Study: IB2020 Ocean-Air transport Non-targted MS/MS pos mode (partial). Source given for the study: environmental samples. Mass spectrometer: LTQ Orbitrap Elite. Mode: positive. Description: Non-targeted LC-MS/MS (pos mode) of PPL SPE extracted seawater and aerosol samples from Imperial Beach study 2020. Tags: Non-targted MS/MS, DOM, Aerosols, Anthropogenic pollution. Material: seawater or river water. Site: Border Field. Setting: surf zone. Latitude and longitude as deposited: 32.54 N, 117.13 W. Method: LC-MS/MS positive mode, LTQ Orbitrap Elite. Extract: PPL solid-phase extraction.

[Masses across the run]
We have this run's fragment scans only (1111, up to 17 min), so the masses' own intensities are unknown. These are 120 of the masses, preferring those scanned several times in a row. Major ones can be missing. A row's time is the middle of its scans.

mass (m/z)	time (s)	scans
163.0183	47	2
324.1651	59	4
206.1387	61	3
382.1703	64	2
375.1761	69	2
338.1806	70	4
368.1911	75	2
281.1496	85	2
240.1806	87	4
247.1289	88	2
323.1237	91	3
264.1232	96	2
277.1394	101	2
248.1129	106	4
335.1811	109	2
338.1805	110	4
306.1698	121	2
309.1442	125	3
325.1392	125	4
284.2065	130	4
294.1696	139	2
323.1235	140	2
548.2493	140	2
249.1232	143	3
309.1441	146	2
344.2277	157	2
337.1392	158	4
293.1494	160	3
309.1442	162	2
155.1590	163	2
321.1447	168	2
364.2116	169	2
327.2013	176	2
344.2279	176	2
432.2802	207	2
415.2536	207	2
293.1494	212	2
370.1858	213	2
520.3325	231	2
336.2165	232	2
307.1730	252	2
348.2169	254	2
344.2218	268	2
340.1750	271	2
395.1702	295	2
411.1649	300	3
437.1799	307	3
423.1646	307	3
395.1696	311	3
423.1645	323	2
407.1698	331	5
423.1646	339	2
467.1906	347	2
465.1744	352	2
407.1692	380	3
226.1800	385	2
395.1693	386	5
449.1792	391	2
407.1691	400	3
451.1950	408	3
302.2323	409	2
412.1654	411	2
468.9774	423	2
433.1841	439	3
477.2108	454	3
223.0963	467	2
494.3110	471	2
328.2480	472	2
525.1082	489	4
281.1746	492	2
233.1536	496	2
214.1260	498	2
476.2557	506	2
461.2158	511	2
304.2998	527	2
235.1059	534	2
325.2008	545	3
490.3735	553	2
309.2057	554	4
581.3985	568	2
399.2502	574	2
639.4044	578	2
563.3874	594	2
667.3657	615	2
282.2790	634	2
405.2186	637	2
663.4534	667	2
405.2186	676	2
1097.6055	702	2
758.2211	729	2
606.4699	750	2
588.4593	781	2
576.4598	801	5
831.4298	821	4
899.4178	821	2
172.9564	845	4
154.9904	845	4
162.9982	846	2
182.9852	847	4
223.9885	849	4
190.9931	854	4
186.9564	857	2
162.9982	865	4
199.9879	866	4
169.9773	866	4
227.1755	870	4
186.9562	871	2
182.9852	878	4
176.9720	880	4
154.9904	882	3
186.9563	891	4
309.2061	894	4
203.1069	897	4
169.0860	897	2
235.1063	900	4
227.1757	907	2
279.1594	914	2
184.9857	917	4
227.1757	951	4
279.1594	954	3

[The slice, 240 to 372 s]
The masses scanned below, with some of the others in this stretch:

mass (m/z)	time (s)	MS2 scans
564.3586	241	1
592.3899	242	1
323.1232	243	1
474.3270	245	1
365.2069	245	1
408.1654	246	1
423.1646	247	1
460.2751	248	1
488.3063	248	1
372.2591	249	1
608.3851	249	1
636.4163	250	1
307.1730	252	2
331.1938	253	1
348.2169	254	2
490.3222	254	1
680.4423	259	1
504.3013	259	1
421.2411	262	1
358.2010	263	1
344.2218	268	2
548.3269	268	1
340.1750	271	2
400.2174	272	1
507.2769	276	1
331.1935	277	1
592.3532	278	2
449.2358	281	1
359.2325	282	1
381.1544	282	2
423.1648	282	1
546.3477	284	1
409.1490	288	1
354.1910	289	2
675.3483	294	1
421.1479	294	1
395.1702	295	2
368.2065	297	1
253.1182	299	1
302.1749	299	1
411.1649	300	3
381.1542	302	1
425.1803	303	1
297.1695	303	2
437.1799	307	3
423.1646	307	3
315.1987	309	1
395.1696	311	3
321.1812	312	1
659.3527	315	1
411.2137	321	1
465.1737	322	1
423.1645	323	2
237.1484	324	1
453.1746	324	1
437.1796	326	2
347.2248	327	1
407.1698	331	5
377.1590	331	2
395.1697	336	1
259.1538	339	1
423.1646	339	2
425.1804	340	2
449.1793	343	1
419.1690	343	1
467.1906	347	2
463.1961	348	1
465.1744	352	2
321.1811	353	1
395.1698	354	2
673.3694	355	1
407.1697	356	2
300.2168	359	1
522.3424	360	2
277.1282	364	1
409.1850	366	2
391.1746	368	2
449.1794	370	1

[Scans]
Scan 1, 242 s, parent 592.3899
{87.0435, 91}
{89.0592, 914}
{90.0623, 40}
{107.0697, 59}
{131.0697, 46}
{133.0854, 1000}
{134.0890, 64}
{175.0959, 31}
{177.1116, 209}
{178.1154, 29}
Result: C26H58NO13+; most likely C26H54O13 as [M+NH4]+. No structure assigned.
Ranked candidates for C26H54O13 [M+NH4]+: CCOCCOCCOCCOCCOCCOCCOCCOCCOCCOCCOCCOCCO, p=43%; OCCOCCOCCOCCOCCOCCCCOCCOCCOCCOCCOCCOCCO, p=5%; other, p=52%
Peak formulas, by exact mass: 87.0435 C4H7O2+; 89.0592 C4H9O2+; 107.0697 C4H11O3+; 131.0697 C6H11O3+; 133.0854 C6H13O3+; 177.1116 C8H17O4+

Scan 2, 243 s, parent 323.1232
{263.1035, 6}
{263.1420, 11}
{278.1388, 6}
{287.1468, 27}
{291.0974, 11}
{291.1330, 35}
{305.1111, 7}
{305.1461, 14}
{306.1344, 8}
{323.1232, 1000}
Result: Mass differences fit H2O to 305.1111, HCl to 287.1468.

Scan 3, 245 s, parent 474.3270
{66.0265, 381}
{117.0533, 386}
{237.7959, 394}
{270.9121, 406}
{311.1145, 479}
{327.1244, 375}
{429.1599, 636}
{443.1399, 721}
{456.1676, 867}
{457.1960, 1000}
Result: Composition C21H48NO10+; not identified further. This scan alone may not settle the call.

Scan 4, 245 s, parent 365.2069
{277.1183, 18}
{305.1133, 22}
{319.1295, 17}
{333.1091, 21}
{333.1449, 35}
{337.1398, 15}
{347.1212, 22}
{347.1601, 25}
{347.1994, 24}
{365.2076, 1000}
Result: Tentative composition C19H29N2O5+. This ion alone may not settle the call.

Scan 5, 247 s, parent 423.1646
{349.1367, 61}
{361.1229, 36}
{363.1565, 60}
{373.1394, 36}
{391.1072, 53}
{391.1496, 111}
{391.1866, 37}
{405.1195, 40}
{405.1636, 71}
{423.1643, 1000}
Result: Composition C21H27O9+; not identified further. This scan alone may not settle the call.

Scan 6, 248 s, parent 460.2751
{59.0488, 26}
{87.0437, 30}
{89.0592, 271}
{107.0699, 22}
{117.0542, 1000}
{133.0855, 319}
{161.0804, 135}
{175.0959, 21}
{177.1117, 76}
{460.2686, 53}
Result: Likely COC(=O)COCCOCCOCCOCCOCCOCCOCCOCCO (C19H38O11, [M+NH4]+).
Ranked candidates for C19H38O11 [M+NH4]+: COC(=O)COCCOCCOCCOCCOCCOCCOCCOCCO, p=74%; O=C(O)CCOCCOCCOCCOCCOCCOCCOCCOCCO, p=5%; other, p=21%
Peak formulas, by exact mass: 89.0592 C4H9O2+ (*CCOCCO); 117.0542 C5H9O3+; 133.0855 C6H13O3+ (*CCOCCOCCO); 161.0804 C7H13O4+; 177.1117 C8H17O4+ (*CCOCCOCCOCCO); 460.2686 precursor

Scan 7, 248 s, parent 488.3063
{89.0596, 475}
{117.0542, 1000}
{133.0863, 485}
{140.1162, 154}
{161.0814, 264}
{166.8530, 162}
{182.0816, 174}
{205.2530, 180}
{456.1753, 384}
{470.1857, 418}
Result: Composition C21H46NO11+; not identified further. This scan alone may not settle the call.

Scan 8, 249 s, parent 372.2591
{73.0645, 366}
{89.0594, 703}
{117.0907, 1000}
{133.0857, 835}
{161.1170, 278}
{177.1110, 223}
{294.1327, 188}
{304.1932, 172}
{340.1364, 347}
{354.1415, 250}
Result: By mass alone: 161.1170 C8H17O3+, 133.0857 C6H13O3+, 117.0907 C6H13O2+, 89.0594 C4H9O2+, 73.0645 C4H9O+.

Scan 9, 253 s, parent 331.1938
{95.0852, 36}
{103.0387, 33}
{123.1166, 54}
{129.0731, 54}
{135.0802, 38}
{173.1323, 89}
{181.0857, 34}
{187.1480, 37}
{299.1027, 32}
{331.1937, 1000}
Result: Formula candidates: C17H31O4S+ 0.87. The first would be C17H30O4S as [M+H]+. Under C17H31O4S+: peaks explained: 187.1480 C14H19+, 181.0857 C10H13O3+, 173.1323 C13H17+, 135.0802 C9H11O+, 129.0731 C7H13S+, 123.1166 C9H15+, 103.0387 C4H7O3+, 95.0852 C7H11+.

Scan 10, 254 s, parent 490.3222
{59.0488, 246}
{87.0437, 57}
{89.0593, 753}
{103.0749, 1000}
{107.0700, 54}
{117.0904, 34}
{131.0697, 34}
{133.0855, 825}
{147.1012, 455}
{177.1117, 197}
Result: Likely COCCOCCOCCOCCOCCOCCOCCOCCOCCOCCO (C21H44O11, [M+NH4]+). Likely class: Organooxygen compounds.
Ranked candidates for C21H44O11 [M+NH4]+: COCCOCCOCCOCCOCCOCCOCCOCCOCCOCCO, p=75%; other, p=25%
Peak formulas, by exact mass: 59.0488 C3H7O+; 87.0437 C4H7O2+; 89.0593 C4H9O2+; 103.0749 C5H11O2+ (*CCOCCOC); 107.0700 C4H11O3+ (*OCCOCCO); 133.0855 C6H13O3+; 147.1012 C7H15O3+ (*CCOCCOCCOC); 177.1117 C8H17O4+

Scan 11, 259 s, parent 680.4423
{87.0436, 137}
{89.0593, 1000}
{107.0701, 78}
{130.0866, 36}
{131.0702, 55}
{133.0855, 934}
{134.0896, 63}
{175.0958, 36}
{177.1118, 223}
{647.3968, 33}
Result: C30H66NO15+; most likely C30H62O15 as [M+NH4]+. No structure assigned.
Ranked candidates for C30H62O15 [M+NH4]+: CCOCCOCCOCCOCCOCCOCCOCCOCCOCCOCCOCCOCCOCCOCCO, p=43%; OCCOCCOCCOCCOCCOCCOCCCCOCCOCCOCCOCCOCCOCCOCCO, p=17%; other, p=40%
Peak formulas, by exact mass: 87.0436 C4H7O2+; 89.0593 C4H9O2+; 107.0701 C4H11O3+; 131.0702 C6H11O3+; 133.0855 C6H13O3+; 177.1118 C8H17O4+

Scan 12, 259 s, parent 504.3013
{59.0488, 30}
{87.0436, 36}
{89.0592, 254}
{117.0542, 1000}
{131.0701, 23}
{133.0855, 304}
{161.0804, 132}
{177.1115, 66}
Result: Likely COC(=O)COCCOCCOCCOCCOCCOCCOCCOCCOCCO (C21H42O12, [M+NH4]+).
Ranked candidates for C21H42O12 [M+NH4]+: COC(=O)COCCOCCOCCOCCOCCOCCOCCOCCOCCO, p=79%; other, p=21%
Peak formulas, by exact mass: 89.0592 C4H9O2+ (*CCOCCO); 117.0542 C5H9O3+; 133.0855 C6H13O3+ (*CCOCCOCCO); 161.0804 C7H13O4+; 177.1115 C8H17O4+ (*CCOCCOCCOCCO)

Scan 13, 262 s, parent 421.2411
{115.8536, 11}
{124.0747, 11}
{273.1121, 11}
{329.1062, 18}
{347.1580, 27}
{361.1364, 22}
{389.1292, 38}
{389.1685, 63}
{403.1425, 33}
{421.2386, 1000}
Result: Tentative composition C18H38NaO9+. This ion alone may not settle the call.

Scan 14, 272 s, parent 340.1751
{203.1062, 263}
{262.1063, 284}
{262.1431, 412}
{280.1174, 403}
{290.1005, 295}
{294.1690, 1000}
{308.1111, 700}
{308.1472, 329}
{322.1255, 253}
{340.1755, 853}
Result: C17H26NO6+; most likely C17H25NO6 as [M+H]+. No structure assigned.
Peak formulas, by exact mass: 203.1062 C13H15O2+; 262.1063 C14H16NO4+; 262.1431 C15H20NO3+ loss of C2H6O3; 280.1174 C14H18NO5+ loss of C3H8O; 294.1690 C16H24NO4+ loss of CH2O2; 308.1472 C16H22NO5+ loss of CH4O; 340.1755 precursor

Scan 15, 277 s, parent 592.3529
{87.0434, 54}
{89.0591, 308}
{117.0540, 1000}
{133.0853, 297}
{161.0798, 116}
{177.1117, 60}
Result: Likely COC(=O)COCCOCCOCCOCCOCCOCCOCCOCCOCCOCCOCCO (C25H50O14, [M+NH4]+). Likely class: Carboxylic acids and derivatives.
Ranked candidates for C25H50O14 [M+NH4]+: COC(=O)COCCOCCOCCOCCOCCOCCOCCOCCOCCOCCOCCO, p=74%; other, p=26%
Peak formulas, by exact mass: 87.0434 C4H7O2+; 89.0591 C4H9O2+ (*CCOCCO); 117.0540 C5H9O3+; 133.0853 C6H13O3+ (*CCOCCOCCO); 161.0798 C7H13O4+; 177.1117 C8H17O4+ (*CCOCCOCCOCCO)

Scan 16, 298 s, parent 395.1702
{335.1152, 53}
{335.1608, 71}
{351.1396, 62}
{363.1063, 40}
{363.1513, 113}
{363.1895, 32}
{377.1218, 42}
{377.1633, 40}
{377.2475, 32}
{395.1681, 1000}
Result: Composition C20H27O8+; not identified further. This scan alone may not settle the call.

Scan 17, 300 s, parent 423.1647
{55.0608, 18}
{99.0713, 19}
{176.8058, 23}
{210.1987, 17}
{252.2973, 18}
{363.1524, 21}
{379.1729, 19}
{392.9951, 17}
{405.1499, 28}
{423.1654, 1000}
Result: Composition C21H27O9+; not identified further. This scan alone may not settle the call.

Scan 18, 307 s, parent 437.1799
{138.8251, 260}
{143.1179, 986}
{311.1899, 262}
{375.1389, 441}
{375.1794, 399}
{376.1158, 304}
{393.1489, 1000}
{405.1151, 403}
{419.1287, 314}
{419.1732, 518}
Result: Tentative composition C22H29O9+. This scan alone may not settle the call.

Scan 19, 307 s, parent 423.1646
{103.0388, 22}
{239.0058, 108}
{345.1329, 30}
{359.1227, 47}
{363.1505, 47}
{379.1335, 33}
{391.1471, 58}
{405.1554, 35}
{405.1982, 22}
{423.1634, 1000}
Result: Tentative composition C21H27O9+. This scan alone may not settle the call.

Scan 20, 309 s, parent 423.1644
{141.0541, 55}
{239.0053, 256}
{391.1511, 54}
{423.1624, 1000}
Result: Tentative composition C21H27O9+. This scan alone may not settle the call.

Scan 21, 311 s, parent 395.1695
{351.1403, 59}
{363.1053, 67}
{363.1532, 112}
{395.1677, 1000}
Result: Composition C20H27O8+; not identified further. This scan alone may not settle the call.

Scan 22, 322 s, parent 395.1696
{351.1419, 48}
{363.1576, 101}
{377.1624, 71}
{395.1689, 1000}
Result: Composition C20H27O8+; not identified further. This scan alone may not settle the call.

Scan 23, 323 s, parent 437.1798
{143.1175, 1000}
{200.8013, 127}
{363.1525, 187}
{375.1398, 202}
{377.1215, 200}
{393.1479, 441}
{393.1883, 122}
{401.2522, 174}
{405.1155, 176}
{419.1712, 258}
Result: Mass differences fit CO2 to 393.1883. By mass alone: 143.1175 C7H15N2O+.

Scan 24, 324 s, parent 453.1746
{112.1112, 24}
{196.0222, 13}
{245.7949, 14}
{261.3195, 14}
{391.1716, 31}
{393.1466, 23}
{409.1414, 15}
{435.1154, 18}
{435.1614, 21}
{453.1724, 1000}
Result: Tentative composition C22H29O10+. This scan alone may not settle the call.

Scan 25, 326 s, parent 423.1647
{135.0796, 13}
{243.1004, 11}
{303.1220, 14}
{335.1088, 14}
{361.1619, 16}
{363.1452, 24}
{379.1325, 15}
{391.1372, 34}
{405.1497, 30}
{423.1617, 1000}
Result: Composition C21H27O9+; not identified further. This scan alone may not settle the call.

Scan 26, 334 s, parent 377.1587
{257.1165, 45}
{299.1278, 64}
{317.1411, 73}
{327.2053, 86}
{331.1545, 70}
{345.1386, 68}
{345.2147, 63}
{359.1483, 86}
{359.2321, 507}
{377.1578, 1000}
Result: C20H25O7+; most likely C20H24O7 as [M+H]+. No structure assigned.

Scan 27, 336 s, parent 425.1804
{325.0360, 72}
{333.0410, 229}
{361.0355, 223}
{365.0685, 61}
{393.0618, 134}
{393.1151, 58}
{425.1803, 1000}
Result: Tentative composition C21H29O9+. This ion alone may not settle the call.

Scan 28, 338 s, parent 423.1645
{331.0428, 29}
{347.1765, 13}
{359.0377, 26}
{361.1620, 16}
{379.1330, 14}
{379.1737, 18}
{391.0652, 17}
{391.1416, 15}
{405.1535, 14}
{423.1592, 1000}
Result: Mass differences fit H2O to 405.1535, CO2 to 379.1737.

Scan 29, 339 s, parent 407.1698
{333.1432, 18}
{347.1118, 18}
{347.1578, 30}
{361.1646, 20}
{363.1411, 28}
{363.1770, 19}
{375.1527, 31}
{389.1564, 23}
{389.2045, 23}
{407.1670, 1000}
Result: Composition C21H27O8+; not identified further. This scan alone may not settle the call.

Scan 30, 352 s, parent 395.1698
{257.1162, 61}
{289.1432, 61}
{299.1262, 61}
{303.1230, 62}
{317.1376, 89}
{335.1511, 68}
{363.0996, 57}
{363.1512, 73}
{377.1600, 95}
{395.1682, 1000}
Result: C20H27O8+; most likely C20H26O8 as [M+H]+. No structure assigned.
Peak formulas, by exact mass: 257.1162 C16H17O3+; 289.1432 C17H21O4+; 299.1262 C18H19O4+; 317.1376 C18H21O5+ loss of C2H6O3; 395.1682 precursor

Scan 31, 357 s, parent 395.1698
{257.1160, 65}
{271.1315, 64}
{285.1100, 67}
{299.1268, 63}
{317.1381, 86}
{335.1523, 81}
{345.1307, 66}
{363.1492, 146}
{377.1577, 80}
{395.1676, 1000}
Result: C20H27O8+; most likely C20H26O8 as [M+H]+. No structure assigned.
Ranked candidates for C20H26O8 [M+H]+: COC(=O)C(C)C1OC(=O)C=C2C1C(O)C1OC(=O)C3(C)CCC(O)C2(C)C13, p=10%; other, p=90%
Peak formulas, by exact mass: 257.1160 C16H17O3+; 271.1315 C17H19O3+; 299.1268 C18H19O4+; 317.1381 C18H21O5+ loss of C2H6O3; 377.1577 C20H25O7+ loss of H2O; 395.1676 precursor

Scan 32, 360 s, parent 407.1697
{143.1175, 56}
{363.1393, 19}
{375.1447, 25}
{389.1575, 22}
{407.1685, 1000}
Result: Composition C21H27O8+; not identified further. This scan alone may not settle the call.

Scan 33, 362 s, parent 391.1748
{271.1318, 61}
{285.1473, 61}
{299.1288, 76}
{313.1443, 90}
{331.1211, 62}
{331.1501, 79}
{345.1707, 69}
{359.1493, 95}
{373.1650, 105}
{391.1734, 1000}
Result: C21H27O7+; most likely C21H26O7 as [M+H]+. No structure assigned.

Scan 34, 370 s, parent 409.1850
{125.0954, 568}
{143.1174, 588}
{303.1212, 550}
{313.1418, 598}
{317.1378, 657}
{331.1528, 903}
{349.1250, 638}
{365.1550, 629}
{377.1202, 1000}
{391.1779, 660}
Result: Tentative composition C21H29O8+. This scan alone may not settle the call.

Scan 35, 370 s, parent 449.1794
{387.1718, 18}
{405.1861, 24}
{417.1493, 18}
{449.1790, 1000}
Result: Tentative composition C23H29O9+. This scan alone may not settle the call.

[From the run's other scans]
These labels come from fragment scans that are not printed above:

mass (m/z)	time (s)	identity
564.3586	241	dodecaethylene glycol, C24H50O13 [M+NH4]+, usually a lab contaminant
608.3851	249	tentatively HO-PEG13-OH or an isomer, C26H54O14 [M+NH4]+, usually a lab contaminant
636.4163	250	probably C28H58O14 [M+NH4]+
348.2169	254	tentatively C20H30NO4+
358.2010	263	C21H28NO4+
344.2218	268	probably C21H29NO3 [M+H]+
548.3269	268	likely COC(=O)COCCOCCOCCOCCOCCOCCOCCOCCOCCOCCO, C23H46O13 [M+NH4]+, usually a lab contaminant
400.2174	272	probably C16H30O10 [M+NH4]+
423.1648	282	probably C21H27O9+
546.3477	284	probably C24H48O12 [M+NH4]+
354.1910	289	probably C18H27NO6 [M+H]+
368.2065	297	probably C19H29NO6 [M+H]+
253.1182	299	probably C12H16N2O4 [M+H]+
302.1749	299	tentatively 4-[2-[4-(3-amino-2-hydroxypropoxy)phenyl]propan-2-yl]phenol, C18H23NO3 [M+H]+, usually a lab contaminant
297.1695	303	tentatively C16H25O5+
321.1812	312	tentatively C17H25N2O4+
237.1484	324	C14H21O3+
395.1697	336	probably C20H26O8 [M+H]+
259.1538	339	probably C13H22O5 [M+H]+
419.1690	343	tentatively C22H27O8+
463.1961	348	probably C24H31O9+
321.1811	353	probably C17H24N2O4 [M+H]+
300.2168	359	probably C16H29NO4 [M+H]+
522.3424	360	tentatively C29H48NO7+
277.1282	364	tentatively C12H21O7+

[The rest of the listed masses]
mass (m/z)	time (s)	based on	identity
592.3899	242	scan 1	probably C26H54O13 [M+NH4]+
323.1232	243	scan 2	unassigned
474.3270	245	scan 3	probably C21H48NO10+
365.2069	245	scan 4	tentatively C19H29N2O5+
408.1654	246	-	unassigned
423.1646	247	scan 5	probably C21H27O9+
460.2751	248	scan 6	likely COC(=O)COCCOCCOCCOCCOCCOCCOCCOCCO, C19H38O11 [M+NH4]+, usually a lab contaminant
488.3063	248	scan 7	probably C21H46NO11+
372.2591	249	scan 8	unassigned
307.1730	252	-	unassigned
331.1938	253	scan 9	unassigned
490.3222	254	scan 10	likely COCCOCCOCCOCCOCCOCCOCCOCCOCCOCCO, C21H44O11 [M+NH4]+, usually a lab contaminant
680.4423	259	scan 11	probably C30H62O15 [M+NH4]+
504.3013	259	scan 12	likely COC(=O)COCCOCCOCCOCCOCCOCCOCCOCCOCCO, C21H42O12 [M+NH4]+, usually a lab contaminant
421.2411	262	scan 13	tentatively C18H38NaO9+
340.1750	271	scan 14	probably C17H25NO6 [M+H]+
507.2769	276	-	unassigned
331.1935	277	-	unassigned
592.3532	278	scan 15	likely COC(=O)COCCOCCOCCOCCOCCOCCOCCOCCOCCOCCOCCO, C25H50O14 [M+NH4]+, usually a lab contaminant
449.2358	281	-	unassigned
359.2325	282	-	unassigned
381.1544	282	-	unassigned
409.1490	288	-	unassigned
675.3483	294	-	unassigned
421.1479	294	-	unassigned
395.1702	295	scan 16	probably C20H27O8+
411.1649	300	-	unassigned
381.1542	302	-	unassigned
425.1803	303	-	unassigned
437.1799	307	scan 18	tentatively C22H29O9+
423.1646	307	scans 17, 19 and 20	probably C21H27O9+
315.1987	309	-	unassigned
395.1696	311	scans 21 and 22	probably C20H27O8+
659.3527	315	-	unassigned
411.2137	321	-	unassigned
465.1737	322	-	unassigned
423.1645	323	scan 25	probably C21H27O9+
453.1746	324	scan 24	tentatively C22H29O10+
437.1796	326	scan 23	unassigned
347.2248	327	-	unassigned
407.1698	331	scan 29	probably C21H27O8+
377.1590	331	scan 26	probably C20H24O7 [M+H]+
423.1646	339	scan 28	unassigned
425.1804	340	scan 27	tentatively C21H29O9+
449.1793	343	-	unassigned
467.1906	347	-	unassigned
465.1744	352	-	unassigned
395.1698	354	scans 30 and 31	probably C20H26O8 [M+H]+
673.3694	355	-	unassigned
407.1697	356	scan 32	probably C21H27O8+
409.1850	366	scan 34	tentatively C21H29O8+
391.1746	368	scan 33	probably C21H26O7 [M+H]+
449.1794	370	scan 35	tentatively C23H29O9+